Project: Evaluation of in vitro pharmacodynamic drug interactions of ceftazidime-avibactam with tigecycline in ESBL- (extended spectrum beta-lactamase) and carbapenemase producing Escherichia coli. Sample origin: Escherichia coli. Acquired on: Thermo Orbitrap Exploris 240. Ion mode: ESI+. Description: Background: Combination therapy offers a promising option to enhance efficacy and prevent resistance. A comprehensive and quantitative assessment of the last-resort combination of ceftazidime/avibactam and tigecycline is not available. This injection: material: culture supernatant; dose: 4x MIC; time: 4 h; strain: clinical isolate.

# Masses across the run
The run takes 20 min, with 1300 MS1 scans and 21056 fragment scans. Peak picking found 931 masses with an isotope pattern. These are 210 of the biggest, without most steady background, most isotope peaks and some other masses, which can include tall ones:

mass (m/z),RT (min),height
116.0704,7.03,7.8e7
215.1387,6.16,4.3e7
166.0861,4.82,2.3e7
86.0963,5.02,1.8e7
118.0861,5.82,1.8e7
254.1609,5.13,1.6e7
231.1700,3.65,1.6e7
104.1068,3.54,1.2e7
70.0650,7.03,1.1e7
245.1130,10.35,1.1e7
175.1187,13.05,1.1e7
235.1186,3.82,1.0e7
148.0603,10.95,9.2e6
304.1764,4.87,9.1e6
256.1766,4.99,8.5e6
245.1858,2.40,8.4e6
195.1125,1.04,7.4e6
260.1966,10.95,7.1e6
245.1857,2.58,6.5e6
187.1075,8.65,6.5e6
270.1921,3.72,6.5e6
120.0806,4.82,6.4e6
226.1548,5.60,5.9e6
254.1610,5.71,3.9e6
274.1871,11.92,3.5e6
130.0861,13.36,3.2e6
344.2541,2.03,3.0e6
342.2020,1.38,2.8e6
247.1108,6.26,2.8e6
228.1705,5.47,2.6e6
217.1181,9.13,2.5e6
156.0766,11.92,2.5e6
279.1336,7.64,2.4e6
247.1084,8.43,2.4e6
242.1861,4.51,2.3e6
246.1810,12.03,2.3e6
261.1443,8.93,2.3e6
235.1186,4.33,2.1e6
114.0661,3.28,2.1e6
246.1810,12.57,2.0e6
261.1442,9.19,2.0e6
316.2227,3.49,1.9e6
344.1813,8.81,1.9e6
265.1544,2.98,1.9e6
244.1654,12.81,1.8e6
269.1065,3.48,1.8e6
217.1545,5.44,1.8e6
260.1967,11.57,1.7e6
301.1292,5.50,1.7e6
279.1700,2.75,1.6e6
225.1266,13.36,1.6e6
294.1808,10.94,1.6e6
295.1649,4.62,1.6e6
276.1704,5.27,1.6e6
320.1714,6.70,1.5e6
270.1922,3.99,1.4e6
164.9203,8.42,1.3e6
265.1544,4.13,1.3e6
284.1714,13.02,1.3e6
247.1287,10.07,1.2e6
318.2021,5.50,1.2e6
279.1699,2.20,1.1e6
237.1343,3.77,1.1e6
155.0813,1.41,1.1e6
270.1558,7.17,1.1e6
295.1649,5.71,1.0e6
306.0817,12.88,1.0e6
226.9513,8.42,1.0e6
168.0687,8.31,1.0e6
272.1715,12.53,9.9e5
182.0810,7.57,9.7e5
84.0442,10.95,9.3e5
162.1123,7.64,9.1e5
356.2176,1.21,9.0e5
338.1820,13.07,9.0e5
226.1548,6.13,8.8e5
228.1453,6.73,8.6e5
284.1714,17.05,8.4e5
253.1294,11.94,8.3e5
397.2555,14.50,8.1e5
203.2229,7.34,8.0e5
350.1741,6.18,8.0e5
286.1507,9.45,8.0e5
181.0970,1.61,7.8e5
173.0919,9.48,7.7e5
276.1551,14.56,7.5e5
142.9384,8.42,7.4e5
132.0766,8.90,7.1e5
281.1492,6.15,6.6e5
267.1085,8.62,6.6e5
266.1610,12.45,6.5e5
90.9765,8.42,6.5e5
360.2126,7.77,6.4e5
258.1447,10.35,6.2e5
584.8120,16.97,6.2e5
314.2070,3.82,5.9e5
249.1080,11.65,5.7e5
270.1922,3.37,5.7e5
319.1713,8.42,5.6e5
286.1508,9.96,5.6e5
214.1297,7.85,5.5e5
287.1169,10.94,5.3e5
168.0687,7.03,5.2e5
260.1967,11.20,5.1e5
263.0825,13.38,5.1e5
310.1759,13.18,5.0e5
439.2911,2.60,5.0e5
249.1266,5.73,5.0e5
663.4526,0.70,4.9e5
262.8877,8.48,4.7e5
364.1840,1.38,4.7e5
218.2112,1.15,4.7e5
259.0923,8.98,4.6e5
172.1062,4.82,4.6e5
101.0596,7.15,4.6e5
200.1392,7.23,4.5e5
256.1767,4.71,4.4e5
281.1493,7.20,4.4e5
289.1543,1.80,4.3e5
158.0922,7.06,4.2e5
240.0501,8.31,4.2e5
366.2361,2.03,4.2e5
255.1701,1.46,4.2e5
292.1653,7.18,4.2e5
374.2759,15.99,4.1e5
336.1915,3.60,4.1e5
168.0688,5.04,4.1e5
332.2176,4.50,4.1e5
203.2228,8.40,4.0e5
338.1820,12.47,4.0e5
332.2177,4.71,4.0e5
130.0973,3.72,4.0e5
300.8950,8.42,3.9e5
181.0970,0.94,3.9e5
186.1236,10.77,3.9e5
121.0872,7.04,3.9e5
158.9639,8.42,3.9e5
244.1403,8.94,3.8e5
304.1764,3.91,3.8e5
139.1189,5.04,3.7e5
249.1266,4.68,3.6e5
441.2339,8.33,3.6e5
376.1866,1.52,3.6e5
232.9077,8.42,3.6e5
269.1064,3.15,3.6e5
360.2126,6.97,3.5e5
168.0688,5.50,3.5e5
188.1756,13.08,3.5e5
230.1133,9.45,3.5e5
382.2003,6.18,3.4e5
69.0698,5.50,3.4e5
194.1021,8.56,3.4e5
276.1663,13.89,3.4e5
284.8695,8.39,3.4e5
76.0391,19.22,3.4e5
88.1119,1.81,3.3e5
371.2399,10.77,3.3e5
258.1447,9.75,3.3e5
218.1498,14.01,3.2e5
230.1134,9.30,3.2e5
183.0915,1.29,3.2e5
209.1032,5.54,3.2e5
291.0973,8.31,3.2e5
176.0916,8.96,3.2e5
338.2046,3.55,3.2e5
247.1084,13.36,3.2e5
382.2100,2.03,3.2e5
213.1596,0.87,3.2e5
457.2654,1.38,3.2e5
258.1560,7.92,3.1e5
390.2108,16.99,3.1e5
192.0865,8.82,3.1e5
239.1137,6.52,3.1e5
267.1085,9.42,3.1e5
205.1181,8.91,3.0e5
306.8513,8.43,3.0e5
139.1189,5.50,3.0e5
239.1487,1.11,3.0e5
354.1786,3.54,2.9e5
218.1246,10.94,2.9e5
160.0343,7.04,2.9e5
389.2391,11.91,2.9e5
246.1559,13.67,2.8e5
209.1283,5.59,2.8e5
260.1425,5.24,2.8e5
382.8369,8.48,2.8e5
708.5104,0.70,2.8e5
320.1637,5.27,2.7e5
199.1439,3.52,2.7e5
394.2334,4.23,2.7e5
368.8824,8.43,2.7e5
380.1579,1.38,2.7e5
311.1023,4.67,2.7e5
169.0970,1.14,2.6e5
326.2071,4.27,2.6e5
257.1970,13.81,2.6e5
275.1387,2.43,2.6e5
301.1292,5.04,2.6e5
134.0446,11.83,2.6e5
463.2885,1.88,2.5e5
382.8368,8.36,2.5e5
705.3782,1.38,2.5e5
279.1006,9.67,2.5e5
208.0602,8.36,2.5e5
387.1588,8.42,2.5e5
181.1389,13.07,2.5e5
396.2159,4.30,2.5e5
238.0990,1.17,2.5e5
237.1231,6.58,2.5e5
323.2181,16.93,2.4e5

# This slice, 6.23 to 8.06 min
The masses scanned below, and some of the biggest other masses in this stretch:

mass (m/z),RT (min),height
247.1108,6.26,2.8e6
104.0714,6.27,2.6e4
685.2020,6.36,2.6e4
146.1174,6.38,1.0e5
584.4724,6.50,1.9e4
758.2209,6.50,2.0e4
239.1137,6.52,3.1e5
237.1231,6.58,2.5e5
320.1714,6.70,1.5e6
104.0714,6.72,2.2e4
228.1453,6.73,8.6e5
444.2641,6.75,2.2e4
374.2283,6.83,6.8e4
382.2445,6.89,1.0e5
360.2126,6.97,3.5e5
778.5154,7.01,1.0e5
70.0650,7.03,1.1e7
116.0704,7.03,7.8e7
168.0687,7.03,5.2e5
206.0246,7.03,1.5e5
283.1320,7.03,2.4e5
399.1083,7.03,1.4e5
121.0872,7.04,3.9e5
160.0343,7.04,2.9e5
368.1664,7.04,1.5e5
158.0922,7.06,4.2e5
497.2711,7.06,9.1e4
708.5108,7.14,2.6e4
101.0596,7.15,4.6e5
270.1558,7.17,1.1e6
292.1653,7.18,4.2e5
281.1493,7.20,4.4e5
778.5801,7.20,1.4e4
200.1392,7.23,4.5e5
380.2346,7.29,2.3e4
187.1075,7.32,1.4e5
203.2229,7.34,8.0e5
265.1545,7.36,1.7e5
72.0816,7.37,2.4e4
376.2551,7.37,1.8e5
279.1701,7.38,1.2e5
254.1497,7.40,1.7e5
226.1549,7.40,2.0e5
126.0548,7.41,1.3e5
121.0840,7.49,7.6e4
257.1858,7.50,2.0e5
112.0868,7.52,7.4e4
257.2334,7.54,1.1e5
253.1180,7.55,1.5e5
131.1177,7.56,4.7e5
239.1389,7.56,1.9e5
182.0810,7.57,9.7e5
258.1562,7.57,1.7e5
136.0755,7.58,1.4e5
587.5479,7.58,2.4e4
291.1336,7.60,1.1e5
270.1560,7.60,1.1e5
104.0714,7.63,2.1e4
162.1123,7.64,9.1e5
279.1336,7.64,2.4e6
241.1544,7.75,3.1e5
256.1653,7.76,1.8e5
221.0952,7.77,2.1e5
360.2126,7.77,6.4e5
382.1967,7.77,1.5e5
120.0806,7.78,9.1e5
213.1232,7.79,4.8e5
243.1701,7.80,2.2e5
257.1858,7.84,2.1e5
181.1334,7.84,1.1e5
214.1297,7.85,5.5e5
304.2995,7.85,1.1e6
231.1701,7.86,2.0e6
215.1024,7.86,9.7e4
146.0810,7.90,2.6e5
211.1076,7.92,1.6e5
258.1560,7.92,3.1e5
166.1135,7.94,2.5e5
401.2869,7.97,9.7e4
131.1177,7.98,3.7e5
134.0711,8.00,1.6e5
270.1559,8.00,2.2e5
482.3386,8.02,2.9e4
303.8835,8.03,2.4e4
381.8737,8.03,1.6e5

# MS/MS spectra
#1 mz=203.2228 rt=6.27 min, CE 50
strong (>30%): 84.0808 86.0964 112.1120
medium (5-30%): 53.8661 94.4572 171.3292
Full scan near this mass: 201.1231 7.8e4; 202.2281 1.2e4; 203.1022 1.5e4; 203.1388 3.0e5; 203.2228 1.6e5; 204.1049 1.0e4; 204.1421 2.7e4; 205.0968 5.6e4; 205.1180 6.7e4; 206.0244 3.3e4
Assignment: Ion C10H27N4+, likely [M+H]+ of C10H26N4; structure open. Much of the strong signal is not assigned to this ion. The spectrum may be mixed.

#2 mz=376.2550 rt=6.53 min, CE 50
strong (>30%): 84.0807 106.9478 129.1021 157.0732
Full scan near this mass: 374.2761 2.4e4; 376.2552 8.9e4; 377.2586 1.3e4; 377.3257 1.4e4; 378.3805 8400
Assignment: Tentative composition C16H34N5O5+. A better scan would help confirm this.
Possible structures for C16H33N5O5 [M+H]+ (probability): Lys-Lys-Thr, CC(O)C(NC(=O)C(CCCCN)NC(=O)C(N)CCCCN)C(=O)O, p=0.17 | threonyllysyllysine, CC(O)C(N)C(=O)NC(CCCCN)C(=O)NC(CCCCN)C(=O)O, p=0.07 | lysylthreonyllysine, CC(O)C(NC(=O)C(N)CCCCN)C(=O)NC(CCCCN)C(=O)O, p=0.06 | not listed, p=0.70
Annotated peaks: 129.1021 = C6H13N2O+ | 84.0807 = C5H10N+

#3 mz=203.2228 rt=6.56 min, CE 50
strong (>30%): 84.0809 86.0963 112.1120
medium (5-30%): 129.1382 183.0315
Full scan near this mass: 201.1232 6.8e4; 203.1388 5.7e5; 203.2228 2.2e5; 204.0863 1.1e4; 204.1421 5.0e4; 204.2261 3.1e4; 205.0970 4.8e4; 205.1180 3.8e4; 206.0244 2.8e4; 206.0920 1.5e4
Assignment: Ion C10H27N4+, likely [M+H]+ of C10H26N4; structure open. Likely class: Organonitrogen compounds. The spectrum may be mixed.
Possible structures for C10H26N4 [M+H]+ (probability): Spermine, NCCCNCCCCNCCCN, p=0.26 | Thermospermine, NCCCCNCCCNCCCN, p=0.09 | N'-[2-[2-(propylamino)ethylamino]ethyl]propane-1,3-diamine, CCCNCCNCCNCCCN, p=0.04 | not listed, p=0.61
Annotated peaks: 129.1382 = C7H17N2+ | 86.0963 = C5H12N+ | 84.0809 = C5H10N+

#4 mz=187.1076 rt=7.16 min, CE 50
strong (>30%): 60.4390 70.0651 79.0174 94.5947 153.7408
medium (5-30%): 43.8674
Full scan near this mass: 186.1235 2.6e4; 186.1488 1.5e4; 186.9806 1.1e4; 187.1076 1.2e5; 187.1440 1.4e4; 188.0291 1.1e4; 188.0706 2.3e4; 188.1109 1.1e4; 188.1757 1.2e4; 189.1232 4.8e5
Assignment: Ion C8H15N2O3+, likely [M+H]+ of C8H14N2O3; structure open. A better scan would help confirm this.
Possible structures for C8H14N2O3 [M+H]+ (probability): Alanyl-proline, CC(N)C(=O)N1CCCC1C(=O)O, p=0.10 | Methyl prolylglycinate, COC(=O)CNC(=O)C1CCCN1, p=0.05 | not listed, p=0.85
Annotated peaks: 79.0174 = C5H3O+ | 70.0651 = C4H8N+

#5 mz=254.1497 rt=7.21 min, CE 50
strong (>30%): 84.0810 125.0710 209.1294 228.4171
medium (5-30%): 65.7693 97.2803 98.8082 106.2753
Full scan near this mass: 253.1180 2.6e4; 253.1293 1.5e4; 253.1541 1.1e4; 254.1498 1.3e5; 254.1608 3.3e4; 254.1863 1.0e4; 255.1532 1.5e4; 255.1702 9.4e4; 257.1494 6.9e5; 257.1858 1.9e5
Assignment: Tentative composition C12H20N3O3+. Much of the strong signal is not assigned to this ion.

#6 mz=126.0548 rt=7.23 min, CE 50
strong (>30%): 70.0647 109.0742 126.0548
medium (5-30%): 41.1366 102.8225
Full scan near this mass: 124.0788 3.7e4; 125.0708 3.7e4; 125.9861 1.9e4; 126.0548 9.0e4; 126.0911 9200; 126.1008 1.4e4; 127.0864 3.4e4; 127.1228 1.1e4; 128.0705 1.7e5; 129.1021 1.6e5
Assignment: The ion is C6H8NO2+.

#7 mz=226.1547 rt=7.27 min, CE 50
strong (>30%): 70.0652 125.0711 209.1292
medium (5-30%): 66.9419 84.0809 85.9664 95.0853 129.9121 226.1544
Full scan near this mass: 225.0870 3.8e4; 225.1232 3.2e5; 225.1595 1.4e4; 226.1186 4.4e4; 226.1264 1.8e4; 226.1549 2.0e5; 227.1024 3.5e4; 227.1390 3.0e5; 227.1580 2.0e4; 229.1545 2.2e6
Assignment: Ion C11H20N3O2+, likely [M+H]+ of C11H19N3O2; structure open. Likely class: Carboxylic acids and derivatives.
Annotated peaks: 226.1544 = C11H20N3O2+ precursor | 209.1292 = C11H17N2O2+ | 125.0711 = C6H9N2O+ | 95.0853 = C7H11+ | 84.0809 = C5H10N+ | 70.0652 = C4H8N+

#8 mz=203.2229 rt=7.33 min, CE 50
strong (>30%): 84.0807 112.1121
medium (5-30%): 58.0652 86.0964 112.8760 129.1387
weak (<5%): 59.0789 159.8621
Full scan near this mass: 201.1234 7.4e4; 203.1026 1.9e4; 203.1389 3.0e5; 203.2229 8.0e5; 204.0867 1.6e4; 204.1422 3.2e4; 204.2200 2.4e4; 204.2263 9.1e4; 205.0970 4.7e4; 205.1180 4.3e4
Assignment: [M+H]+ of C10H26N4, probably Spermine, NCCCNCCCCNCCCN. Likely class: Organonitrogen compounds.
Possible structures for C10H26N4 [M+H]+ (probability): Spermine, NCCCNCCCCNCCCN, p=0.71 | not listed, p=0.29
Annotated peaks: 129.1387 = C7H17N2+ | 86.0964 = C5H12N+ | 84.0807 = C5H10N+ | 58.0652 = C3H8N+

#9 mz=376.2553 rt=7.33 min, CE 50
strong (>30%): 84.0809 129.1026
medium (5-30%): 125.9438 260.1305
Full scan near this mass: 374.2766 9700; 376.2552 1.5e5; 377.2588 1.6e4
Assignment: Ion C16H34N5O5+, likely [M+H]+ of C16H33N5O5; structure open. Likely class: Polypeptides. A better scan would help confirm this.
Possible structures for C16H33N5O5 [M+H]+ (probability): lysylthreonyllysine, CC(O)C(NC(=O)C(N)CCCCN)C(=O)NC(CCCCN)C(=O)O, p=0.19 | threonyllysyllysine, CC(O)C(N)C(=O)NC(CCCCN)C(=O)NC(CCCCN)C(=O)O, p=0.06 | not listed, p=0.75
Annotated peaks: 129.1026 = C6H13N2O+ | 84.0809 = C5H10N+

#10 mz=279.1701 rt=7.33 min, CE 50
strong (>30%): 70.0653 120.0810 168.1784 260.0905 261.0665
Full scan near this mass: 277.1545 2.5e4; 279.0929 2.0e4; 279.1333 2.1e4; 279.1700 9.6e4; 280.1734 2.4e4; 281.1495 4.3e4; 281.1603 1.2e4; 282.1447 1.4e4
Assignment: Tentative composition C15H23N2O3+.
Annotated peaks: 120.0810 = C8H10N+ | 70.0653 = C4H8N+

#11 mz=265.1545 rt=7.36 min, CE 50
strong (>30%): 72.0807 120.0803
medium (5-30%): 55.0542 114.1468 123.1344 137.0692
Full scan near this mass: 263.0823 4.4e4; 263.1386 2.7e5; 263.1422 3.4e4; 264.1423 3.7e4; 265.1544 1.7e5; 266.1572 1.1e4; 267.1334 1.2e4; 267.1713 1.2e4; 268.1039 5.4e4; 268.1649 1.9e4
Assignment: Likely Phenylalanylvaline, CC(C)C(NC(=O)C(N)Cc1ccccc1)C(=O)O or a close isomer (C14H20N2O3, [M+H]+). Likely class: Carboxylic acids and derivatives.
Annotated peaks: 120.0803 = C8H10N+ | 72.0807 = C4H10N+ | 55.0542 = C4H7+

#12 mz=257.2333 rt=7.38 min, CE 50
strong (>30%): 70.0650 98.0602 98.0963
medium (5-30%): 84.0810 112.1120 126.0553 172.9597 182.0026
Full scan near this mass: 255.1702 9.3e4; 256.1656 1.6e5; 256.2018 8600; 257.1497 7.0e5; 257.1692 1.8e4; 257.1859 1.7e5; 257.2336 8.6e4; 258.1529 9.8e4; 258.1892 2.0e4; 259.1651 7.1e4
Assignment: Tentative formulas, best first: C13H29N4O+, score 0.71. Top candidate: [M+H]+ of C13H28N4O. If C13H29N4O+: fragment formulas: 112.1120 C7H14N+, 98.0963 C6H12N+, 98.0602 C5H8NO+, 84.0810 C5H10N+, 70.0650 C4H8N+. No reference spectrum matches. The spectrum may be mixed.

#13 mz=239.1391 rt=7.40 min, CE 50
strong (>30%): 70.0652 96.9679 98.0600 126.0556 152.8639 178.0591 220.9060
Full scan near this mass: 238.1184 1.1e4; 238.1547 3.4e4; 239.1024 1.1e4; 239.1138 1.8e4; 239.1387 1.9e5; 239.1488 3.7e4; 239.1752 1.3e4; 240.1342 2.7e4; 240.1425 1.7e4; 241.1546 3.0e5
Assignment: The ion is C12H19N2O3+.
Possible structures for C12H18N2O3 [M+H]+ (probability): O=C1CCCN1CC(=O)N1CC(O)(C2CC2)C1, p=0.13 | not listed, p=0.87
Annotated peaks: 126.0556 = C6H8NO2+ | 98.0600 = C5H8NO+ | 70.0652 = C4H8N+

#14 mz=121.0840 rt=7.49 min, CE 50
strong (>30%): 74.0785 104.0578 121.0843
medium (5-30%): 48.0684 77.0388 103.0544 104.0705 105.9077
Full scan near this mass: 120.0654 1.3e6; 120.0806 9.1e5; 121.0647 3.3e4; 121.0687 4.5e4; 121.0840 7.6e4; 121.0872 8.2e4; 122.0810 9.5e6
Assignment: The ion is C8H10N+. The selected precursor is its M+1 isotope peak. The spectrum may be mixed.

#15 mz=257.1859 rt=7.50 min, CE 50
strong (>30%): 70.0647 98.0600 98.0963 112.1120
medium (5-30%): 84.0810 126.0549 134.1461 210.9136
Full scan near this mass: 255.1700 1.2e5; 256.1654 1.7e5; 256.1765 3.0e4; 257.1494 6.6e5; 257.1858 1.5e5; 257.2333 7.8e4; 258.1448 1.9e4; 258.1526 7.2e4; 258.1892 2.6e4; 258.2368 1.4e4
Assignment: The ion is C13H25N2O3+. Likely class: Carboxylic acids and derivatives.
Annotated peaks: 126.0549 = C6H8NO2+ | 112.1120 = C7H14N+ | 98.0963 = C6H12N+ | 98.0600 = C5H8NO+ | 84.0810 = C5H10N+ | 70.0647 = C4H8N+

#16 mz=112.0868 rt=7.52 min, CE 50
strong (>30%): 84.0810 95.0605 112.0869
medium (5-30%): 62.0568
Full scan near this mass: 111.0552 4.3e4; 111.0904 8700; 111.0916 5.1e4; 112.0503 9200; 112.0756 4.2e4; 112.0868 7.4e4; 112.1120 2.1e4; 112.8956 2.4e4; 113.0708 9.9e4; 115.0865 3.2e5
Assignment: Ion C5H10N3+, likely [M+H]+ of C5H9N3; structure open.
Possible structures for C5H9N3 [M+H]+ (probability): Betazole, NCCc1ccn[nH]1, p=0.26 | not listed, p=0.74
Annotated peaks: 112.0869 = C5H10N3+ precursor | 95.0605 = C5H7N2+

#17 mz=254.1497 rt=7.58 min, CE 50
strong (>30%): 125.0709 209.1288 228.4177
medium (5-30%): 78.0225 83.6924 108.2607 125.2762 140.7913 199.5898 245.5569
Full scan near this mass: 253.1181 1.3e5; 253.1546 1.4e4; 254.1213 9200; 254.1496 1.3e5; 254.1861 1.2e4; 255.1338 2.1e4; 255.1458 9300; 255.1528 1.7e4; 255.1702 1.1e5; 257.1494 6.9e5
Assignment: The ion is C12H20N3O3+. A better scan would help confirm this. Much of the strong signal is not assigned to this ion.

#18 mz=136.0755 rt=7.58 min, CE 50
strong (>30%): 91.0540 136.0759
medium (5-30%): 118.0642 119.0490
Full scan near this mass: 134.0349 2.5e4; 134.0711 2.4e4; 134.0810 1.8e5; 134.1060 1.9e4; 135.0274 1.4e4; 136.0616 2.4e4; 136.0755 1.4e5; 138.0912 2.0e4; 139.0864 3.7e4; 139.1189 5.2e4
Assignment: The ion is C8H10NO+. Possibly formed in the source.
Annotated peaks: 136.0759 = C8H10NO+ precursor | 119.0490 = C8H7O+ | 118.0642 = C8H8N+ | 91.0540 = C7H7+

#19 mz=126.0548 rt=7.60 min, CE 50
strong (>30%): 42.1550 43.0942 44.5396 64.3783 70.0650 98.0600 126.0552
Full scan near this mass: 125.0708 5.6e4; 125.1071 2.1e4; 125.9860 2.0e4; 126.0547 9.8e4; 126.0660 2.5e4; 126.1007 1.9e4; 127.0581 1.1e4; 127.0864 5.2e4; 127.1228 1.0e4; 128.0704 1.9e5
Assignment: The ion is C6H8NO2+.

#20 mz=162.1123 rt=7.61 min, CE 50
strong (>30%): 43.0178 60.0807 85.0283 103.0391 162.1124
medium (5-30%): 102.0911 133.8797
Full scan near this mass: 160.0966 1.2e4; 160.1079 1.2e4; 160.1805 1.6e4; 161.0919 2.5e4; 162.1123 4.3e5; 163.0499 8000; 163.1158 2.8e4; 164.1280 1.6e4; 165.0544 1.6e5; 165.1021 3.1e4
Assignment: The ion is C7H16NO3+. Likely class: Organonitrogen compounds.
Annotated peaks: 162.1124 = C7H16NO3+ precursor | 103.0391 = C4H7O3+ | 102.0911 = C5H12NO+ | 85.0283 = C4H5O2+ | 60.0807 = C3H10N+ | 43.0178 = C2H3O+

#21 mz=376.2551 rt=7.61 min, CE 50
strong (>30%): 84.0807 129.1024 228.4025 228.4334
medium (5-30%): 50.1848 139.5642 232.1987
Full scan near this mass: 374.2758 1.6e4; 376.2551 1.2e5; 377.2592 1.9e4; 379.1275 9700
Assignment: Tentative composition C16H34N5O5+.
Possible structures for C16H33N5O5 [M+H]+ (probability): Lys-Lys-Thr, CC(O)C(NC(=O)C(CCCCN)NC(=O)C(N)CCCCN)C(=O)O, p=0.26 | lysylthreonyllysine, CC(O)C(NC(=O)C(N)CCCCN)C(=O)NC(CCCCN)C(=O)O, p=0.12 | threonyllysyllysine, CC(O)C(N)C(=O)NC(CCCCN)C(=O)NC(CCCCN)C(=O)O, p=0.08 | not listed, p=0.54
Annotated peaks: 129.1024 = C6H13N2O+ | 84.0807 = C5H10N+

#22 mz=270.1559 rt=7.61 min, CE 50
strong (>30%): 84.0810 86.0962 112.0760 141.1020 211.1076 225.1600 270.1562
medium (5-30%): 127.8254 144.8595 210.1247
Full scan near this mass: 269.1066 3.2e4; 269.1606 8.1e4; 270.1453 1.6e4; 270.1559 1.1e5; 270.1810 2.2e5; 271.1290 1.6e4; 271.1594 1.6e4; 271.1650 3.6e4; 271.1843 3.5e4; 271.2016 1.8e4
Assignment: Tentative composition C11H20N5O3+. The spectrum may be mixed.
Annotated peaks: 270.1562 = C11H20N5O3+ precursor | 211.1076 = C10H15N2O3+ | 141.1020 = C7H13N2O+ | 112.0760 = C6H10NO+ | 86.0962 = C5H12N+ | 84.0810 = C5H10N+

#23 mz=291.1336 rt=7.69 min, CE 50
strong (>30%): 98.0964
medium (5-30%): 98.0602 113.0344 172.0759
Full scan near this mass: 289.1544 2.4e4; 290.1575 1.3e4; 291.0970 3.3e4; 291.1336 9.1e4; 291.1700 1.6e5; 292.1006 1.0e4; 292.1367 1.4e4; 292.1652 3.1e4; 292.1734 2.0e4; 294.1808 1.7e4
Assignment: The ion is C15H19N2O4+.
Annotated peaks: 172.0759 = C11H10NO+ | 113.0344 = C4H5N2O2+ | 98.0964 = C6H12N+ | 98.0602 = C5H8NO+

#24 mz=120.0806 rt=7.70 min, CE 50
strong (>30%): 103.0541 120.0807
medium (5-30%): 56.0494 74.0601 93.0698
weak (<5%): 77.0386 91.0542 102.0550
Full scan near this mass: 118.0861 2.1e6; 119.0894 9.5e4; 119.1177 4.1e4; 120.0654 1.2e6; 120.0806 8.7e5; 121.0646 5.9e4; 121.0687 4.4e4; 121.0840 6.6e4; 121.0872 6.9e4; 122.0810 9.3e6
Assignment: The ion is C8H10N+. Possibly formed in the source.
Annotated peaks: 120.0807 = C8H10N+ precursor | 103.0541 = C8H7+ | 93.0698 = C7H9+ | 91.0542 = C7H7+ | 77.0386 = C6H5+ | 56.0494 = C3H6N+

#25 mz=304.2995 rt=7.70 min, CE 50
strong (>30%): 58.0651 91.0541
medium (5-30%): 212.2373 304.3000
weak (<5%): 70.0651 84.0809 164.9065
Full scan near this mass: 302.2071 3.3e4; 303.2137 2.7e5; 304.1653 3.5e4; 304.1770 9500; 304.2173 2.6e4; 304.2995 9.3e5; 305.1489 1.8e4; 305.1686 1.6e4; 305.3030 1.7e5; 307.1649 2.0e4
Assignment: The ion is C21H38N+. Likely class: Benzene and substituted derivatives.
Annotated peaks: 304.3000 = C21H38N+ precursor | 212.2373 = C14H30N+ | 91.0541 = C7H7+ | 58.0651 = C3H8N+

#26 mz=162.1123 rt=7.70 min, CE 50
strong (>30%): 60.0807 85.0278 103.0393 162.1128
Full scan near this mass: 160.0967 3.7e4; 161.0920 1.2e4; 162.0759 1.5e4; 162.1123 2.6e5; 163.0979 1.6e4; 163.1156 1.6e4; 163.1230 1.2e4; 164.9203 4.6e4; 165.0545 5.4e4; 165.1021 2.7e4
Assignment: The ion is C7H16NO3+. Likely class: Organonitrogen compounds.
Annotated peaks: 162.1128 = C7H16NO3+ precursor | 103.0393 = C4H7O3+ | 85.0278 = C4H5O2+ | 60.0807 = C3H10N+

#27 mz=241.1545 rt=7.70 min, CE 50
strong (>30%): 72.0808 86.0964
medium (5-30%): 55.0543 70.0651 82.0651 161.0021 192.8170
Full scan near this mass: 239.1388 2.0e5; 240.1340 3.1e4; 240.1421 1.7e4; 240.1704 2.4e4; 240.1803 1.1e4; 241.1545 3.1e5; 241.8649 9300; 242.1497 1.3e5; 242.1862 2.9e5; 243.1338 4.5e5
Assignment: The ion is C12H21N2O3+. Likely class: Carboxylic acids and derivatives.
Annotated peaks: 86.0964 = C5H12N+ | 82.0651 = C5H8N+ | 72.0808 = C4H10N+ | 70.0651 = C4H8N+ | 55.0543 = C4H7+

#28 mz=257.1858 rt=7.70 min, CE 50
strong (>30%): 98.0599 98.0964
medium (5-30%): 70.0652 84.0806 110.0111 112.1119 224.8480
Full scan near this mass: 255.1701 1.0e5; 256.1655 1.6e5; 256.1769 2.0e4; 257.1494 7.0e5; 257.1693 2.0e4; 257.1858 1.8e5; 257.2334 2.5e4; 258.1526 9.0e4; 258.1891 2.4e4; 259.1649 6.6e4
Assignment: The ion is C13H25N2O3+. Likely class: Carboxylic acids and derivatives.
Annotated peaks: 112.1119 = C7H14N+ | 98.0964 = C6H12N+ | 98.0599 = C5H8NO+ | 84.0806 = C5H10N+ | 70.0652 = C4H8N+

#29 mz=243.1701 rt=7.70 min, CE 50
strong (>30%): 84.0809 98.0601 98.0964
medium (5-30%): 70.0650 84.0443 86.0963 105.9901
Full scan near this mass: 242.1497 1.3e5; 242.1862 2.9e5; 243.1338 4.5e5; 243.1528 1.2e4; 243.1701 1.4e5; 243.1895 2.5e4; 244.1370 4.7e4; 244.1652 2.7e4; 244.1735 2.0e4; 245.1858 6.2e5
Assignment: The ion is C12H23N2O3+.
Annotated peaks: 98.0964 = C6H12N+ | 98.0601 = C5H8NO+ | 86.0963 = C5H12N+ | 84.0809 = C5H10N+ | 84.0443 = C4H6NO+ | 70.0650 = C4H8N+

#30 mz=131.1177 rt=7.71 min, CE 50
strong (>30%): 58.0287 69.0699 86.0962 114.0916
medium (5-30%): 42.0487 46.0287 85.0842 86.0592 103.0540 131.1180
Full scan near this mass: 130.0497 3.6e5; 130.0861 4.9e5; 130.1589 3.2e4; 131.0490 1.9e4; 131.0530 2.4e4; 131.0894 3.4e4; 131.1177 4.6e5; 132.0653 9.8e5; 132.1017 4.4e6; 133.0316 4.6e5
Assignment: Ion C6H15N2O+, likely [M+H]+ of C6H14N2O; structure open. Likely class: Carboxylic acids and derivatives.
Possible structures for C6H14N2O [M+H]+ (probability): N-(5-aminopentyl)formamide, NCCCCCNC=O, p=0.45 | not listed, p=0.55
Annotated peaks: 131.1180 = C6H15N2O+ precursor | 114.0916 = C6H12NO+ | 86.0962 = C5H12N+ | 86.0592 = C4H8NO+ | 69.0699 = C5H9+ | 58.0287 = C2H4NO+ | 46.0287 = CH4NO+

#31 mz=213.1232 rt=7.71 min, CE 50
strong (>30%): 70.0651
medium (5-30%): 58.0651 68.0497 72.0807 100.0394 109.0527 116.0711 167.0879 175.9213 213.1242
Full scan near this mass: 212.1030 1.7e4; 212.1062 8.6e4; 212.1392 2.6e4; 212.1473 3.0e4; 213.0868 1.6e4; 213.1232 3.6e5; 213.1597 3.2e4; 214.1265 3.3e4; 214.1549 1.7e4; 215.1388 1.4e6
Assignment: Ion C10H17N2O3+, likely [M+H]+ of C10H16N2O3; structure open. Likely class: Carboxylic acids and derivatives.
Possible structures for C10H16N2O3 [M+H]+ (probability): Pro-Pro, O=C(O)C1CCCN1C(=O)C1CCCN1, p=0.49 | not listed, p=0.51
Annotated peaks: 213.1242 = C10H17N2O3+ precursor | 116.0711 = C5H10NO2+ | 100.0394 = C4H6NO2+ | 72.0807 = C4H10N+ | 70.0651 = C4H8N+ | 68.0497 = C4H6N+ | 58.0651 = C3H8N+

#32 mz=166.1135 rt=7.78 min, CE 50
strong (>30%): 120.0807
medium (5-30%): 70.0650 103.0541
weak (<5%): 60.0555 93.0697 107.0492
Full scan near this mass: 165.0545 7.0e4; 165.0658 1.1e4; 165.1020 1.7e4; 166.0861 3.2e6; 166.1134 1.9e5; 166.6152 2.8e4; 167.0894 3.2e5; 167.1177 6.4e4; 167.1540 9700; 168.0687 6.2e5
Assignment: No formula scored well. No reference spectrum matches. The spectrum may be mixed.

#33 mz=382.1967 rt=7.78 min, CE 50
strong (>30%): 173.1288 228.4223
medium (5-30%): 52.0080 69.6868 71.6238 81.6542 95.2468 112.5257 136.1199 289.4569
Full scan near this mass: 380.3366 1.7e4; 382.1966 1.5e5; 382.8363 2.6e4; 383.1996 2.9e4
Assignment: The ion is C18H28N3O6+. A better scan would help confirm this. Much of the strong signal is not assigned to this ion.

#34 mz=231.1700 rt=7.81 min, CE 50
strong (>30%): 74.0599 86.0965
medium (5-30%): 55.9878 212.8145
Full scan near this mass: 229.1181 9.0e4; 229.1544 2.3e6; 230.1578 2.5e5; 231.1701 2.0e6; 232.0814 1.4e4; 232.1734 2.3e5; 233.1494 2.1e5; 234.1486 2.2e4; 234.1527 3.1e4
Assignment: The ion is C11H23N2O3+.
Annotated peaks: 86.0965 = C5H12N+ | 74.0599 = C3H8NO+

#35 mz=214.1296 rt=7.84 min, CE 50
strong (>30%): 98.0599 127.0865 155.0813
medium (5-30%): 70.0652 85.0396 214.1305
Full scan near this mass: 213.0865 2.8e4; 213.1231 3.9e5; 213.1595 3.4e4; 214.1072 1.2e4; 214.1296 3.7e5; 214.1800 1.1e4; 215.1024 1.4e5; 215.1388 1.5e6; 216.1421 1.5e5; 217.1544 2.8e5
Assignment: Ion C8H16N5O2+, likely [M+H]+ of C8H15N5O2; structure open. Likely class: Carboxylic acids and derivatives.
Possible structures for C8H15N5O2 [M+H]+ (probability): 2-[3-[(2S)-3,6-dioxopiperazin-2-yl]propyl]guanidine, NC(N)=NCCCC1NC(=O)CNC1=O, p=0.46 | not listed, p=0.54
Annotated peaks: 214.1305 = C8H16N5O2+ precursor | 155.0813 = C7H11N2O2+ | 127.0865 = C6H11N2O+ | 98.0599 = C5H8NO+ | 85.0396 = C3H5N2O+ | 70.0652 = C4H8N+

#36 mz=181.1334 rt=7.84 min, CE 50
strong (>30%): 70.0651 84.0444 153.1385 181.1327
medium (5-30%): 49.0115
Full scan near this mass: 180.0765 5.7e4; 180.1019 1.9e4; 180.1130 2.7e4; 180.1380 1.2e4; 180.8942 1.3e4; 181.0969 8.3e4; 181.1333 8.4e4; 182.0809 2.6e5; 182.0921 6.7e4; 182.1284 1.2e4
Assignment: The ion is C10H17N2O+.
Annotated peaks: 181.1327 = C10H17N2O+ precursor | 153.1385 = C9H17N2+ | 84.0444 = C4H6NO+ | 70.0651 = C4H8N+

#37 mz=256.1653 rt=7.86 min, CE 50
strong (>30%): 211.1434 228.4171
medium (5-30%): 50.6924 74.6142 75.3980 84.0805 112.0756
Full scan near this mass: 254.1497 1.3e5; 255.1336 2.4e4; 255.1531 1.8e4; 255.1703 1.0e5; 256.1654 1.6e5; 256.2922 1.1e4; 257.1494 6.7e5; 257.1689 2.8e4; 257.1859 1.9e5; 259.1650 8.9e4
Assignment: Tentative composition C12H22N3O3+. Much of the strong signal is not assigned to this ion.

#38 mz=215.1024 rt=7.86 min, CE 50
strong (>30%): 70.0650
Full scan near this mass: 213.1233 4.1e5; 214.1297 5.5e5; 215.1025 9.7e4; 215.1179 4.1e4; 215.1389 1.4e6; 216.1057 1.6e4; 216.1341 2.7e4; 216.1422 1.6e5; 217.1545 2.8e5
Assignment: Tentative composition C9H15N2O4+. The spectrum may be mixed.
Possible structures (probability): N2-Succinyl-ornithine, NCCCC(NC(=O)CCC(=O)O)C(=O)O as [M+H-H2O]+, p=0.09 | CC(NC(=O)C1CCCN1C=O)C(=O)O as [M+H]+ (in silico), p=0.04 | not listed, p=0.87
Annotated peaks: 70.0650 = C4H8N+

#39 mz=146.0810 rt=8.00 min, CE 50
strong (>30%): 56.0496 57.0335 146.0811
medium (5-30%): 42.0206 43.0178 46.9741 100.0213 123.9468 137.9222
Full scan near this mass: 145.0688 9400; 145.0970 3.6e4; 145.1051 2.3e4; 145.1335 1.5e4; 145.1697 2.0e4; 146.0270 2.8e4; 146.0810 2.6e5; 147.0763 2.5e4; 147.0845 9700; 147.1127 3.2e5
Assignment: The ion is C6H12NO3+.
Annotated peaks: 146.0811 = C6H12NO3+ precursor | 57.0335 = C3H5O+ | 56.0496 = C3H6N+ | 43.0178 = C2H3O+

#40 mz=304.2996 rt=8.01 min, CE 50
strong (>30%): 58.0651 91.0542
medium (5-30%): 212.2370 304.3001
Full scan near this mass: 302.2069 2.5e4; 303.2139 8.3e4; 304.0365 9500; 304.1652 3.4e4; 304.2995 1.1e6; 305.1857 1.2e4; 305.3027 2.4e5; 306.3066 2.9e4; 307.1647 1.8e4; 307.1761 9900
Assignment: [M]+ of C21H38N: Benzododecinium, CCCCCCCCCCCC[N+](C)(C)Cc1ccccc1, or an isomer much like it. Likely class: Benzene and substituted derivatives.
Annotated peaks: 304.3001 = C21H38N+ precursor | 212.2370 = C14H30N+ | 91.0542 = C7H7+ | 58.0651 = C3H8N+

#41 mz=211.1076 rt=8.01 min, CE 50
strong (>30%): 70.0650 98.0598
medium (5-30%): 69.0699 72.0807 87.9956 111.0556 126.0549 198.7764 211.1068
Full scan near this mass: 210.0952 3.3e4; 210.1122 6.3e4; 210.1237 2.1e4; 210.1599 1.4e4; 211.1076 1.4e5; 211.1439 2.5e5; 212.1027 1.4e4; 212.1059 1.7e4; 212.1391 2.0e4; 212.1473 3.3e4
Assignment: The ion is C10H15N2O3+.
Annotated peaks: 211.1068 = C10H15N2O3+ precursor | 126.0549 = C6H8NO2+ | 111.0556 = C5H7N2O+ | 98.0598 = C5H8NO+ | 72.0807 = C4H10N+ | 70.0650 = C4H8N+ | 69.0699 = C5H9+

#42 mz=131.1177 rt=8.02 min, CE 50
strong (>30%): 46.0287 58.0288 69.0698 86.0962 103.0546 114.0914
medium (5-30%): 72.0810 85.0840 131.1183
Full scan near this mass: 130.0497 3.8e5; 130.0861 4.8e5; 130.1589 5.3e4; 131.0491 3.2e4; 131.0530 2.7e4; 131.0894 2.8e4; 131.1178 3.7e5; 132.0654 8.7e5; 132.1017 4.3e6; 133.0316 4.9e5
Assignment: Ion C6H15N2O+, likely [M+H]+ of C6H14N2O; structure open. Likely class: Carboxylic acids and derivatives.
Possible structures for C6H14N2O [M+H]+ (probability): N-(5-aminopentyl)formamide, NCCCCCNC=O, p=0.45 | not listed, p=0.55
Annotated peaks: 131.1183 = C6H15N2O+ precursor | 114.0914 = C6H12NO+ | 86.0962 = C5H12N+ | 72.0810 = C4H10N+ | 69.0698 = C5H9+ | 58.0288 = C2H4NO+ | 46.0287 = CH4NO+

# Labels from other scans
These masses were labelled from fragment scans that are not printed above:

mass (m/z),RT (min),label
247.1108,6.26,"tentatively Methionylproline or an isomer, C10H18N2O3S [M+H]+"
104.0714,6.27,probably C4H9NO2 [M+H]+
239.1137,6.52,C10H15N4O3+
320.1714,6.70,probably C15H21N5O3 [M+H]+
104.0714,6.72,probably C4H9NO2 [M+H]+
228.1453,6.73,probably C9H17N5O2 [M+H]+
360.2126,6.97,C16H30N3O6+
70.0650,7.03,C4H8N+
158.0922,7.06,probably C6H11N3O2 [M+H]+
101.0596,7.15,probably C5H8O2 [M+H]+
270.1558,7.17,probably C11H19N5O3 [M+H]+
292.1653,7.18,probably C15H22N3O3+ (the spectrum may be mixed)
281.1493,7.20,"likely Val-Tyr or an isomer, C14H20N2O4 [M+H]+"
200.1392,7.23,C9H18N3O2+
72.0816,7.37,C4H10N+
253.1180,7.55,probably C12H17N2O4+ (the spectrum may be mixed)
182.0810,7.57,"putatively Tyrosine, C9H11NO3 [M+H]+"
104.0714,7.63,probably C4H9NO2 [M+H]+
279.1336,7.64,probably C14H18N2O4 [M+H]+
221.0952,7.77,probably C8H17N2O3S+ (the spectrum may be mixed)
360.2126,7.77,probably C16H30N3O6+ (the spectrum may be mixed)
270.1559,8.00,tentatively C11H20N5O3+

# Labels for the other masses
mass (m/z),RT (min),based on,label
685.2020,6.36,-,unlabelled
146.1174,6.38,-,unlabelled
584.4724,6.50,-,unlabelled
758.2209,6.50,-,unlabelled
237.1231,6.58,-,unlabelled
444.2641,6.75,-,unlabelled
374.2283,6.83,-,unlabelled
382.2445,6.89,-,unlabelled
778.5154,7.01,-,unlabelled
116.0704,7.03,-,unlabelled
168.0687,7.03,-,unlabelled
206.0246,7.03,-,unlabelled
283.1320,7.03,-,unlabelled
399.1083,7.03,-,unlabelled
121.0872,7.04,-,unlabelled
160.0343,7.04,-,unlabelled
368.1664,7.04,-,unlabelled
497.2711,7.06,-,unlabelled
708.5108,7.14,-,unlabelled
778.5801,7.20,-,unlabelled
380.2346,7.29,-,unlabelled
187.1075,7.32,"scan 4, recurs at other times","probably C8H14N2O3 [M+H]+ (perhaps background, or a peak's tail)"
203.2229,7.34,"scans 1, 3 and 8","likely Spermine, C10H26N4 [M+H]+"
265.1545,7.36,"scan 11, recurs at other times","likely Phenylalanylvaline or an isomer, C14H20N2O3 [M+H]+ (perhaps background, or a peak's tail)"
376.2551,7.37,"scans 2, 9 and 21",probably C16H33N5O5 [M+H]+
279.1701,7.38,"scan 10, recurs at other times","tentatively C15H23N2O3+ (perhaps background, or a peak's tail)"
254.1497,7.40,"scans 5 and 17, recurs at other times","tentatively C12H20N3O3+ (the spectrum may be mixed) (perhaps background, or a peak's tail)"
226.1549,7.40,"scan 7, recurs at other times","probably C11H19N3O2 [M+H]+ (perhaps background, or a peak's tail)"
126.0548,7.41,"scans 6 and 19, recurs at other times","probably C6H8NO2+ (perhaps background, or a peak's tail)"
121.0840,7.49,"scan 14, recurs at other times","perhaps an isotope peak of C8H10N+ (perhaps background, or a peak's tail)"
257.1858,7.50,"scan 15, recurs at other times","C13H25N2O3+ (perhaps background, or a peak's tail)"
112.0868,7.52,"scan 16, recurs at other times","probably C5H9N3 [M+H]+ (perhaps background, or a peak's tail)"
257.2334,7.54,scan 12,unlabelled
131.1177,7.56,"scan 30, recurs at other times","probably C6H14N2O [M+H]+ (perhaps background, or a peak's tail)"
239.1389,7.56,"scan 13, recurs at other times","C12H19N2O3+ (perhaps background, or a peak's tail)"
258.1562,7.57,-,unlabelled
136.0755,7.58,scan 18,C8H10NO+
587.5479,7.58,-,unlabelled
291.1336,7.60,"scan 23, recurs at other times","C15H19N2O4+ (perhaps background, or a peak's tail)"
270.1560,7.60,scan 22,tentatively C11H20N5O3+ (the spectrum may be mixed)
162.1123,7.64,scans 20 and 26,C7H16NO3+
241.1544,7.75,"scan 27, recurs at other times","C12H21N2O3+ (perhaps background, or a peak's tail)"
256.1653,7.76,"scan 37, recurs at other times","tentatively C12H22N3O3+ (the spectrum may be mixed) (perhaps background, or a peak's tail)"
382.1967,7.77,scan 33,probably C18H28N3O6+ (the spectrum may be mixed)
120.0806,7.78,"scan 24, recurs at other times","C8H10N+ (perhaps background, or a peak's tail)"
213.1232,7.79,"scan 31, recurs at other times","probably C10H16N2O3 [M+H]+ (perhaps background, or a peak's tail)"
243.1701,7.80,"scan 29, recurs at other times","C12H23N2O3+ (perhaps background, or a peak's tail)"
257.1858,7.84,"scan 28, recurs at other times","C13H25N2O3+ (perhaps background, or a peak's tail)"
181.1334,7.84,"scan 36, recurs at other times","C10H17N2O+ (perhaps background, or a peak's tail)"
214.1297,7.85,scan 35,probably C8H15N5O2 [M+H]+
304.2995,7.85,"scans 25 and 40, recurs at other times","Benzododecinium or an isomer, C21H38N [M]+, usually a lab contaminant (perhaps background, or a peak's tail)"
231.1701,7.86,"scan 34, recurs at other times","C11H23N2O3+ (perhaps background, or a peak's tail)"
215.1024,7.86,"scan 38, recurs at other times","tentatively C9H15N2O4+ (the spectrum may be mixed) (perhaps background, or a peak's tail)"
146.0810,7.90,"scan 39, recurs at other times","C6H12NO3+ (perhaps background, or a peak's tail)"
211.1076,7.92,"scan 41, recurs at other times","C10H15N2O3+ (perhaps background, or a peak's tail)"
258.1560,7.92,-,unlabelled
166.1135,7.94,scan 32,unlabelled
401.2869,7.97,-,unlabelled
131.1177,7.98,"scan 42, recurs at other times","probably C6H14N2O [M+H]+ (perhaps background, or a peak's tail)"
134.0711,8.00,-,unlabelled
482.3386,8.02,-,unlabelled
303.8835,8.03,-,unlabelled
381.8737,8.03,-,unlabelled